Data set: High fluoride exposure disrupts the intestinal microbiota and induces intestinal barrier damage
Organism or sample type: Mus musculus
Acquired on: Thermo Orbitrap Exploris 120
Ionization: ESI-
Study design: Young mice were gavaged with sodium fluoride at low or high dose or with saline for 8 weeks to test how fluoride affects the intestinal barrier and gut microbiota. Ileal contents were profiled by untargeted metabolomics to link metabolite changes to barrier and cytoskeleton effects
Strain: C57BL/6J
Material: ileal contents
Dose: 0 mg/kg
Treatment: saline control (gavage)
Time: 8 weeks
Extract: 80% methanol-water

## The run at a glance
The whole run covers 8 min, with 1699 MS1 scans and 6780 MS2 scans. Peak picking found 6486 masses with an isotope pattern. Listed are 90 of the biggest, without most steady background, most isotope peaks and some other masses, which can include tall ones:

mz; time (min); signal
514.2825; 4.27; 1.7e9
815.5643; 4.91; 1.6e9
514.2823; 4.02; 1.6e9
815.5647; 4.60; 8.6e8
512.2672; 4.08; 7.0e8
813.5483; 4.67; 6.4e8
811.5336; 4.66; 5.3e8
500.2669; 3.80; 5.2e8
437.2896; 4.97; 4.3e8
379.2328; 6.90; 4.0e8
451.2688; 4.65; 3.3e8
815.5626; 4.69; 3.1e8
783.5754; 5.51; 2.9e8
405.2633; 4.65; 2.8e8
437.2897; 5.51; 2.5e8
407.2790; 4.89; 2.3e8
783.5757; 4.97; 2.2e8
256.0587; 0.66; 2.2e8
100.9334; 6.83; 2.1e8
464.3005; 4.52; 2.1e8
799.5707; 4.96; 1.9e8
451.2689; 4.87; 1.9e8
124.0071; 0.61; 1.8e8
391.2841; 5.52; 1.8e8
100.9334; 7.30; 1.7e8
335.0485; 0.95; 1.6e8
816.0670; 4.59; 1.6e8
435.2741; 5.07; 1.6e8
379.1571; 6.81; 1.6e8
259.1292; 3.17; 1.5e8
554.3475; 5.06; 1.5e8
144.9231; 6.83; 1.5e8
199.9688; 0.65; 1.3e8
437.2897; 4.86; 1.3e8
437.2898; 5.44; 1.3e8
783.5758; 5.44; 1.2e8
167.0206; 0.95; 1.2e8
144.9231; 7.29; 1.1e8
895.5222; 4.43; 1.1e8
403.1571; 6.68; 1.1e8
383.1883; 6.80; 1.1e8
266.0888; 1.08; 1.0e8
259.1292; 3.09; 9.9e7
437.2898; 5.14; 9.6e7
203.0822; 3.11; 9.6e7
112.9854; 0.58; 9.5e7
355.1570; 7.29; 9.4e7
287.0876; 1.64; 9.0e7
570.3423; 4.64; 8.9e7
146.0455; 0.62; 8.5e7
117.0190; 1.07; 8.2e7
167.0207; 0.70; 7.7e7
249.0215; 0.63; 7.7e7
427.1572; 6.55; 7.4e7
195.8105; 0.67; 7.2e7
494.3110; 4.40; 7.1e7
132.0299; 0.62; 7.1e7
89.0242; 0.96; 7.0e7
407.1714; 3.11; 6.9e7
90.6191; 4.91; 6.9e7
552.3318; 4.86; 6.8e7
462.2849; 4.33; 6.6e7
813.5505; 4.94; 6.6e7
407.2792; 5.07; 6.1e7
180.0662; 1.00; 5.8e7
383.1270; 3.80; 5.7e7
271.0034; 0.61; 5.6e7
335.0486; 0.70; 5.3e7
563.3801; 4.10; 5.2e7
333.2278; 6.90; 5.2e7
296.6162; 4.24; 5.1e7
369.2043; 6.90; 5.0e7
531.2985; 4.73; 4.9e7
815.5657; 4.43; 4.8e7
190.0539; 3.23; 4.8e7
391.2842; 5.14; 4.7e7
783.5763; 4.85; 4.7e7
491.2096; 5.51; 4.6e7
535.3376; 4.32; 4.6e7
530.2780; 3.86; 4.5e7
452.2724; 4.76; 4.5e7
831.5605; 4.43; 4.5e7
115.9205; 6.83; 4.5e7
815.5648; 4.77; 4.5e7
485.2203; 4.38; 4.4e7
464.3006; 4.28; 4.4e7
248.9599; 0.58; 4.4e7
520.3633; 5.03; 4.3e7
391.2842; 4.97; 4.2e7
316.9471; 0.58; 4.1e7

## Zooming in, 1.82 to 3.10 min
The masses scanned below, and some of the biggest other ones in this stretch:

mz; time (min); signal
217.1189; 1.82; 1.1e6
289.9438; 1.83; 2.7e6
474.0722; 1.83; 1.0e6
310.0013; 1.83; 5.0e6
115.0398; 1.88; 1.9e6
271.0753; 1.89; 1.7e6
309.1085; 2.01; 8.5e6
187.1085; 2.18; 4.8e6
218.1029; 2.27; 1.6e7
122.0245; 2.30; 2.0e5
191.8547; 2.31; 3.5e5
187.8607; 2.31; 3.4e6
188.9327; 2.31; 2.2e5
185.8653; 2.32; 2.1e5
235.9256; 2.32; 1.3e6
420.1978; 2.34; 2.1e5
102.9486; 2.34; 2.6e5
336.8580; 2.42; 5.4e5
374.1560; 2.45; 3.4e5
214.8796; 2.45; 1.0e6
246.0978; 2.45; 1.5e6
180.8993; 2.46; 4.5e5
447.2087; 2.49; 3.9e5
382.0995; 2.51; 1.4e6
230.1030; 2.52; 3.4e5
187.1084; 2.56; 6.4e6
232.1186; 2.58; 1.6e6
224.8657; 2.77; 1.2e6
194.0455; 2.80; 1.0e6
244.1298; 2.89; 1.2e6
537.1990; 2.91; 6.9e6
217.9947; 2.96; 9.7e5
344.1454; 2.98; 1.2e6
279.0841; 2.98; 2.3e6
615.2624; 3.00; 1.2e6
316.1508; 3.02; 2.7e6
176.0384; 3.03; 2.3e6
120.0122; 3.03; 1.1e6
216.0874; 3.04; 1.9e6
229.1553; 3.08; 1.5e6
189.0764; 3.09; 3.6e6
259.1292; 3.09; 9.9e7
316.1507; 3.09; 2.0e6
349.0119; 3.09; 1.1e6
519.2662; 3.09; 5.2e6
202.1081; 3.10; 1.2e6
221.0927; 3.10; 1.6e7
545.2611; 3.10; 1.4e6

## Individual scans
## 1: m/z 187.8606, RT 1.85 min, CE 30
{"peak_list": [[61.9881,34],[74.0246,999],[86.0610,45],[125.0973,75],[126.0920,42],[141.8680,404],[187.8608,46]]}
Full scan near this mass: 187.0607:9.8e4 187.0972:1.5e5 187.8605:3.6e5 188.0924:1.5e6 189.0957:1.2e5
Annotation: Reads as inorganic or metal-containing ion. A better scan would help confirm this. The spectrum may be mixed.

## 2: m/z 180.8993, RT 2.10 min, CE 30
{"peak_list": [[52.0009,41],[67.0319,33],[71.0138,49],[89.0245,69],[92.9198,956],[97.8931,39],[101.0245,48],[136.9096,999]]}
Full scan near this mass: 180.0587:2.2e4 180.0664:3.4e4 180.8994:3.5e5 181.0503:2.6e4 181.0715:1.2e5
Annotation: Reads as inorganic or metal-containing ion.

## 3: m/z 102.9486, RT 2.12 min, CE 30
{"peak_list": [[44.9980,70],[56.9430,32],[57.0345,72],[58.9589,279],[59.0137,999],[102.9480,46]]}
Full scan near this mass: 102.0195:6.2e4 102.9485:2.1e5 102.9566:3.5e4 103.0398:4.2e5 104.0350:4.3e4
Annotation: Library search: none. No formula scored well. The spectrum may be mixed.

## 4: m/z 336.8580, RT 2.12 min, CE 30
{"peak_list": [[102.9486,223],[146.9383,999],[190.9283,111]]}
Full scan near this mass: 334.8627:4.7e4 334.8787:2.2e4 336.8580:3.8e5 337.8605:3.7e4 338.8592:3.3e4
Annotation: Reads as inorganic or metal-containing ion.

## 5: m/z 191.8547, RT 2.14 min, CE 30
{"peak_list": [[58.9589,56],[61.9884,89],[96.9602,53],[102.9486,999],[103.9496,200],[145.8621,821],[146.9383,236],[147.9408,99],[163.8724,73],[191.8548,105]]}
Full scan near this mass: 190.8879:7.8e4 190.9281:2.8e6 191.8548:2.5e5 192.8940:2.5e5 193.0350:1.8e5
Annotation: Reads as inorganic or metal-containing ion.

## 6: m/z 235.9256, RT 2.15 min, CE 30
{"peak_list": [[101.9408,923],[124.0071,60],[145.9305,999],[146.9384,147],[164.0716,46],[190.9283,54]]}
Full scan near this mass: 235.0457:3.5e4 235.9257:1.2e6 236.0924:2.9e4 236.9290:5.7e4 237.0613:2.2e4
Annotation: Reads as inorganic or metal-containing ion.

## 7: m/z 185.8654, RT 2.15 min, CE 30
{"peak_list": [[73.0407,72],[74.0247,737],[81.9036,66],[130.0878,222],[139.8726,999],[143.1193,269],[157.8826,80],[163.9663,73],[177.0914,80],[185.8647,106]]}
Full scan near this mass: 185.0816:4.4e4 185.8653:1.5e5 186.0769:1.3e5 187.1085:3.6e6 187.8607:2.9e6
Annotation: Reads as inorganic or metal-containing ion. A better scan would help confirm this. The spectrum may be mixed.

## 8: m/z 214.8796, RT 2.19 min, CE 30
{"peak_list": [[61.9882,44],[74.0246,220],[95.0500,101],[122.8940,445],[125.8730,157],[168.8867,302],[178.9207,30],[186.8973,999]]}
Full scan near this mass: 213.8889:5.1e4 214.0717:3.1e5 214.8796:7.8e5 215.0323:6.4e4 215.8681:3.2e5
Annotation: Reads as inorganic or metal-containing ion.

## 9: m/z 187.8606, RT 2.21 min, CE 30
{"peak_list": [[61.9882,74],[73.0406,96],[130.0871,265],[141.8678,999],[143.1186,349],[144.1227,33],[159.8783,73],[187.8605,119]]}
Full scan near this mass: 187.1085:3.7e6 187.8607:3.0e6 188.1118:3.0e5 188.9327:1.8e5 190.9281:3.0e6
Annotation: Reads as inorganic or metal-containing ion. A better scan would help confirm this. The spectrum may be mixed.

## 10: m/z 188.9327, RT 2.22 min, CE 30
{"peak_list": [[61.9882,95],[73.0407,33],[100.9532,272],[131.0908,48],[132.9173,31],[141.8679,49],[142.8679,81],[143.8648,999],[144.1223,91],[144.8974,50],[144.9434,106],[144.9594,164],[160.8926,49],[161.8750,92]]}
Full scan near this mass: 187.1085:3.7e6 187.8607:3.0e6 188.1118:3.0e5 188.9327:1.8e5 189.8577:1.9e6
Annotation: Reads as inorganic or metal-containing ion. The spectrum may be mixed.

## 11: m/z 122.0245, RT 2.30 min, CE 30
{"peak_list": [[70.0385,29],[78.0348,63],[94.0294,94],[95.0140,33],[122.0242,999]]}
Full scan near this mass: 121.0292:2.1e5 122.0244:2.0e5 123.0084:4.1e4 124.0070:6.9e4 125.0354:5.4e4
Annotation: Ion C6H4NO2-, likely [M-H]- of C6H5NO2; structure open.
Chance of each structure for C6H5NO2 [M-H]-:
- O=C1C=CC(=NO)C=C1 (0.18)
- 2-hydroxy-4-iminocyclohexa-2,5-dien-1-one, N=C1C=CC(=O)C(O)=C1 (0.09)
- nicotinic acid, O=C(O)c1cccnc1 (0.06)
- 5-iminocyclohex-2-ene-1,4-dione, N=C1CC(=O)C=CC1=O (0.03)
- something else (0.64)
Peak assignments:
- 122.0242 C6H4NO2- precursor
- 95.0140 C5H3O2- (loss of HCN)
- 94.0294 C5H4NO- (loss of CO)
- 78.0348 C5H4N- (loss of CO2)

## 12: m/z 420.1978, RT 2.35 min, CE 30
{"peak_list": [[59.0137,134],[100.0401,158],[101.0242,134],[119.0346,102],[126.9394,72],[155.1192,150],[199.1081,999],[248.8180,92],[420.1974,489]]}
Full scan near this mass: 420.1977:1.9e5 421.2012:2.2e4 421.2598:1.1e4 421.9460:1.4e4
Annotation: Ion C17H30N3O9-, likely [M-H]- of C17H31N3O9; structure open.
Chance of each structure for C17H31N3O9 [M-H]-:
- CC(=O)NC1C(OC(C)C(NC(=O)C(N)C(C)C)C(=O)O)OC(CO)C(O)C1O (in silico) (0.07)
- CC(=O)NC1C(OC(C)C(N)C(=O)NC(C(=O)O)C(C)C)OC(CO)C(O)C1O (in silico) (0.05)
- something else (0.88)
Peak assignments:
- 420.1974 C17H30N3O9- precursor
- 199.1081 C9H15N2O3-
- 155.1192 C8H15N2O-
- 119.0346 C4H7O4-
- 101.0242 C4H5O3-
- 100.0401 C4H6NO2-
- 59.0137 C2H3O2-

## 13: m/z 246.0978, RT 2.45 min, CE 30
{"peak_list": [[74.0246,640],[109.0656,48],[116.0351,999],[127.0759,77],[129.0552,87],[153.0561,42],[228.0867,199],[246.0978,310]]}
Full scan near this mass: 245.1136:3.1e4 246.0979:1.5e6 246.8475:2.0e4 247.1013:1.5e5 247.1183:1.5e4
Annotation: Ion C10H16NO6-, likely [M-H]- of C10H17NO6; structure open.
Chance of each structure for C10H17NO6 [M-H]-:
- O=C(O)CCCCC(O)CC(=O)NCC(=O)O (in silico) (0.21)
- something else (0.79)
Peak assignments:
- 246.0978 C10H16NO6- precursor
- 228.0867 C10H14NO5- (loss of H2O)
- 153.0561 C8H9O3- (loss of C2H7NO3)
- 129.0552 C6H9O3-
- 127.0759 C7H11O2-
- 116.0351 C4H6NO3-
- 109.0656 C7H9O-
- 74.0246 C2H4NO2-

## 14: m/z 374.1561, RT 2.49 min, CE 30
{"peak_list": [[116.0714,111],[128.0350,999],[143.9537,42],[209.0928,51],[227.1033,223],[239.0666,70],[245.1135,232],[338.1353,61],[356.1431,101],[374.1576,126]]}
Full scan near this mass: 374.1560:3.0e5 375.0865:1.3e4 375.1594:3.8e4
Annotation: Ion formula C15H24N3O8-; adduct and structure open.
Peak assignments:
- 374.1576 C15H24N3O8- precursor
- 338.1353 C15H20N3O6- (loss of 2 H2O)
- 245.1135 C10H17N2O5-
- 239.0666 C10H11N2O5-
- 227.1033 C10H15N2O4-
- 209.0928 C10H13N2O3-
- 128.0350 C5H6NO3-
- 116.0714 C5H10NO2-

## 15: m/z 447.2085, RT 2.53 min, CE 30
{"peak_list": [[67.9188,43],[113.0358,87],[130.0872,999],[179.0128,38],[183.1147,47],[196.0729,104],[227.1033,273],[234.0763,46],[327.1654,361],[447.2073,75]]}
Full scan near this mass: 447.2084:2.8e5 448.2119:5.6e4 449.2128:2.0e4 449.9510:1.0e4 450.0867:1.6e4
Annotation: Ion C18H31N4O9-, likely [M-H]- of C18H32N4O9; structure open.
Chance of each structure for C18H32N4O9 [M-H]-:
- CC(=O)NC1C(NC(=O)CC(N)C(=O)NC(CC(C)C)C(=O)O)OC(CO)C(O)C1O (in silico) (0.09)
- CCC(C)C(NC(=O)C(N)CC(=O)NC1OC(CO)C(O)C(O)C1NC(C)=O)C(=O)O (in silico) (0.04)
- something else (0.87)
Peak assignments:
- 447.2073 C18H31N4O9- precursor
- 327.1654 C13H27O9-
- 234.0763 C12H12NO4-
- 227.1033 C10H15N2O4-
- 196.0729 C8H10N3O3-
- 130.0872 C6H12NO2-
- 113.0358 C4H5N2O2-

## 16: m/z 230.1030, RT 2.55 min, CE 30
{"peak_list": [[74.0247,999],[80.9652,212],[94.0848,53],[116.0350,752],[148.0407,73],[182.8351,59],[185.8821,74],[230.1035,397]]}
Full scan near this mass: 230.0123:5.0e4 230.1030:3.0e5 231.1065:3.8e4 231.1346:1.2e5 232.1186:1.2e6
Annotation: Ion C10H16NO5-, likely [M-H]- of C10H17NO5; structure open. Likely class: Carboxylic acids and derivatives.
Peak assignments:
- 230.1035 C10H16NO5- precursor
- 148.0407 C8H6NO2-
- 116.0350 C4H6NO3-
- 74.0247 C2H4NO2-

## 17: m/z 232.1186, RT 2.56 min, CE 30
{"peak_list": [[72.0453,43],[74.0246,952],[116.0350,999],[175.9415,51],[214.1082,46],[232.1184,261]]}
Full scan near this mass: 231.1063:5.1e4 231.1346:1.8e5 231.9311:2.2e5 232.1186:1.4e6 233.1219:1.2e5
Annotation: Ion C10H18NO5-, likely [M-H]- of C10H19NO5; structure open. Likely class: Carboxylic acids and derivatives.
Chance of each structure for C10H19NO5 [M-H]-:
- O=C(O)CNC(=O)CC(O)CCCCCO (in silico) (0.05)
- CC(O)CCCC(O)CC(=O)NCC(=O)O (in silico) (0.04)
- CCCCC(O)C(O)CC(=O)NCC(=O)O (in silico) (0.03)
- something else (0.88)
Peak assignments:
- 232.1184 C10H18NO5- precursor
- 214.1082 C10H16NO4- (loss of H2O)
- 116.0350 C4H6NO3-
- 74.0246 C2H4NO2-
- 72.0453 C3H6NO-

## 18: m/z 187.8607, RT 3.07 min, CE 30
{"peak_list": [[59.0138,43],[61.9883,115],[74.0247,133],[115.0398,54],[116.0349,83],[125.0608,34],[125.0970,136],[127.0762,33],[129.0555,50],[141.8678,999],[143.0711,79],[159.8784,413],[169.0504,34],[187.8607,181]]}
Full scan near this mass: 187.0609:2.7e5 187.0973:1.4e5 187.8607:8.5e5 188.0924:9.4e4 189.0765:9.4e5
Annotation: Reads as inorganic or metal-containing ion. A better scan would help confirm this.

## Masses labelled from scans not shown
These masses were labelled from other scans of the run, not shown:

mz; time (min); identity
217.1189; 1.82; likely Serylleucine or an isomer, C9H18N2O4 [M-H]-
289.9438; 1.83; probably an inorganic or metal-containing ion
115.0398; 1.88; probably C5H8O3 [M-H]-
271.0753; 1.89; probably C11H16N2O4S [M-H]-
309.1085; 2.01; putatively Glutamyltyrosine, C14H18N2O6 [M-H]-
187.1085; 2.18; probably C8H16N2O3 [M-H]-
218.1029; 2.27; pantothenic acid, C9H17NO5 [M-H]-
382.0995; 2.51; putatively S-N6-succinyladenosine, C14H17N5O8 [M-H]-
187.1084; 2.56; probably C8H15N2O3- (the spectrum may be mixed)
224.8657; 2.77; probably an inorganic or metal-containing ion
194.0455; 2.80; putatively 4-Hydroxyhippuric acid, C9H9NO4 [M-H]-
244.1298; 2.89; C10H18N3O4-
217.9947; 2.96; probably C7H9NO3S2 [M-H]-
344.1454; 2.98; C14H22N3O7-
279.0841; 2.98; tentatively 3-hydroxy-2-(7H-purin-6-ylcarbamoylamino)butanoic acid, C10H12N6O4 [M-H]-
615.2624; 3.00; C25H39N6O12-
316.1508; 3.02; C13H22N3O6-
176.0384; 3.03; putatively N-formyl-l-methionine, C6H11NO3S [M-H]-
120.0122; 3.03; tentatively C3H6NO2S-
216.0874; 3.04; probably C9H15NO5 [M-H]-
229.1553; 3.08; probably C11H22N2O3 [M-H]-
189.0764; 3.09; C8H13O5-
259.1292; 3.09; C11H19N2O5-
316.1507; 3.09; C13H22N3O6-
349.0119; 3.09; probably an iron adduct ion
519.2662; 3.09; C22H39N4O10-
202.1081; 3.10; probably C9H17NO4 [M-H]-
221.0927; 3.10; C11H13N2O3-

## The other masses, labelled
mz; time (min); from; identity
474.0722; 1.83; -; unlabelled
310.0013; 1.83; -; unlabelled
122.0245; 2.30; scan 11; probably C6H5NO2 [M-H]-
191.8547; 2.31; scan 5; probably an inorganic or metal-containing ion
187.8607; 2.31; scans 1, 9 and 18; probably an inorganic or metal-containing ion
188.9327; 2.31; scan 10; probably an inorganic or metal-containing ion
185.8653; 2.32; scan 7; probably an inorganic or metal-containing ion
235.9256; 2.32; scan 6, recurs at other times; probably an inorganic or metal-containing ion (perhaps background, or a peak's tail)
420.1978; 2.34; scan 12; probably C17H31N3O9 [M-H]-
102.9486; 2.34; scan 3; unlabelled
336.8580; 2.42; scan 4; probably an inorganic or metal-containing ion
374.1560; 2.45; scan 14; C15H24N3O8-
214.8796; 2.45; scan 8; probably an inorganic or metal-containing ion
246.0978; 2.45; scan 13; probably C10H17NO6 [M-H]-
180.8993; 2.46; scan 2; probably an inorganic or metal-containing ion
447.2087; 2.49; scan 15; probably C18H32N4O9 [M-H]-
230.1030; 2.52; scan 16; probably C10H17NO5 [M-H]-
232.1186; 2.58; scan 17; probably C10H19NO5 [M-H]-
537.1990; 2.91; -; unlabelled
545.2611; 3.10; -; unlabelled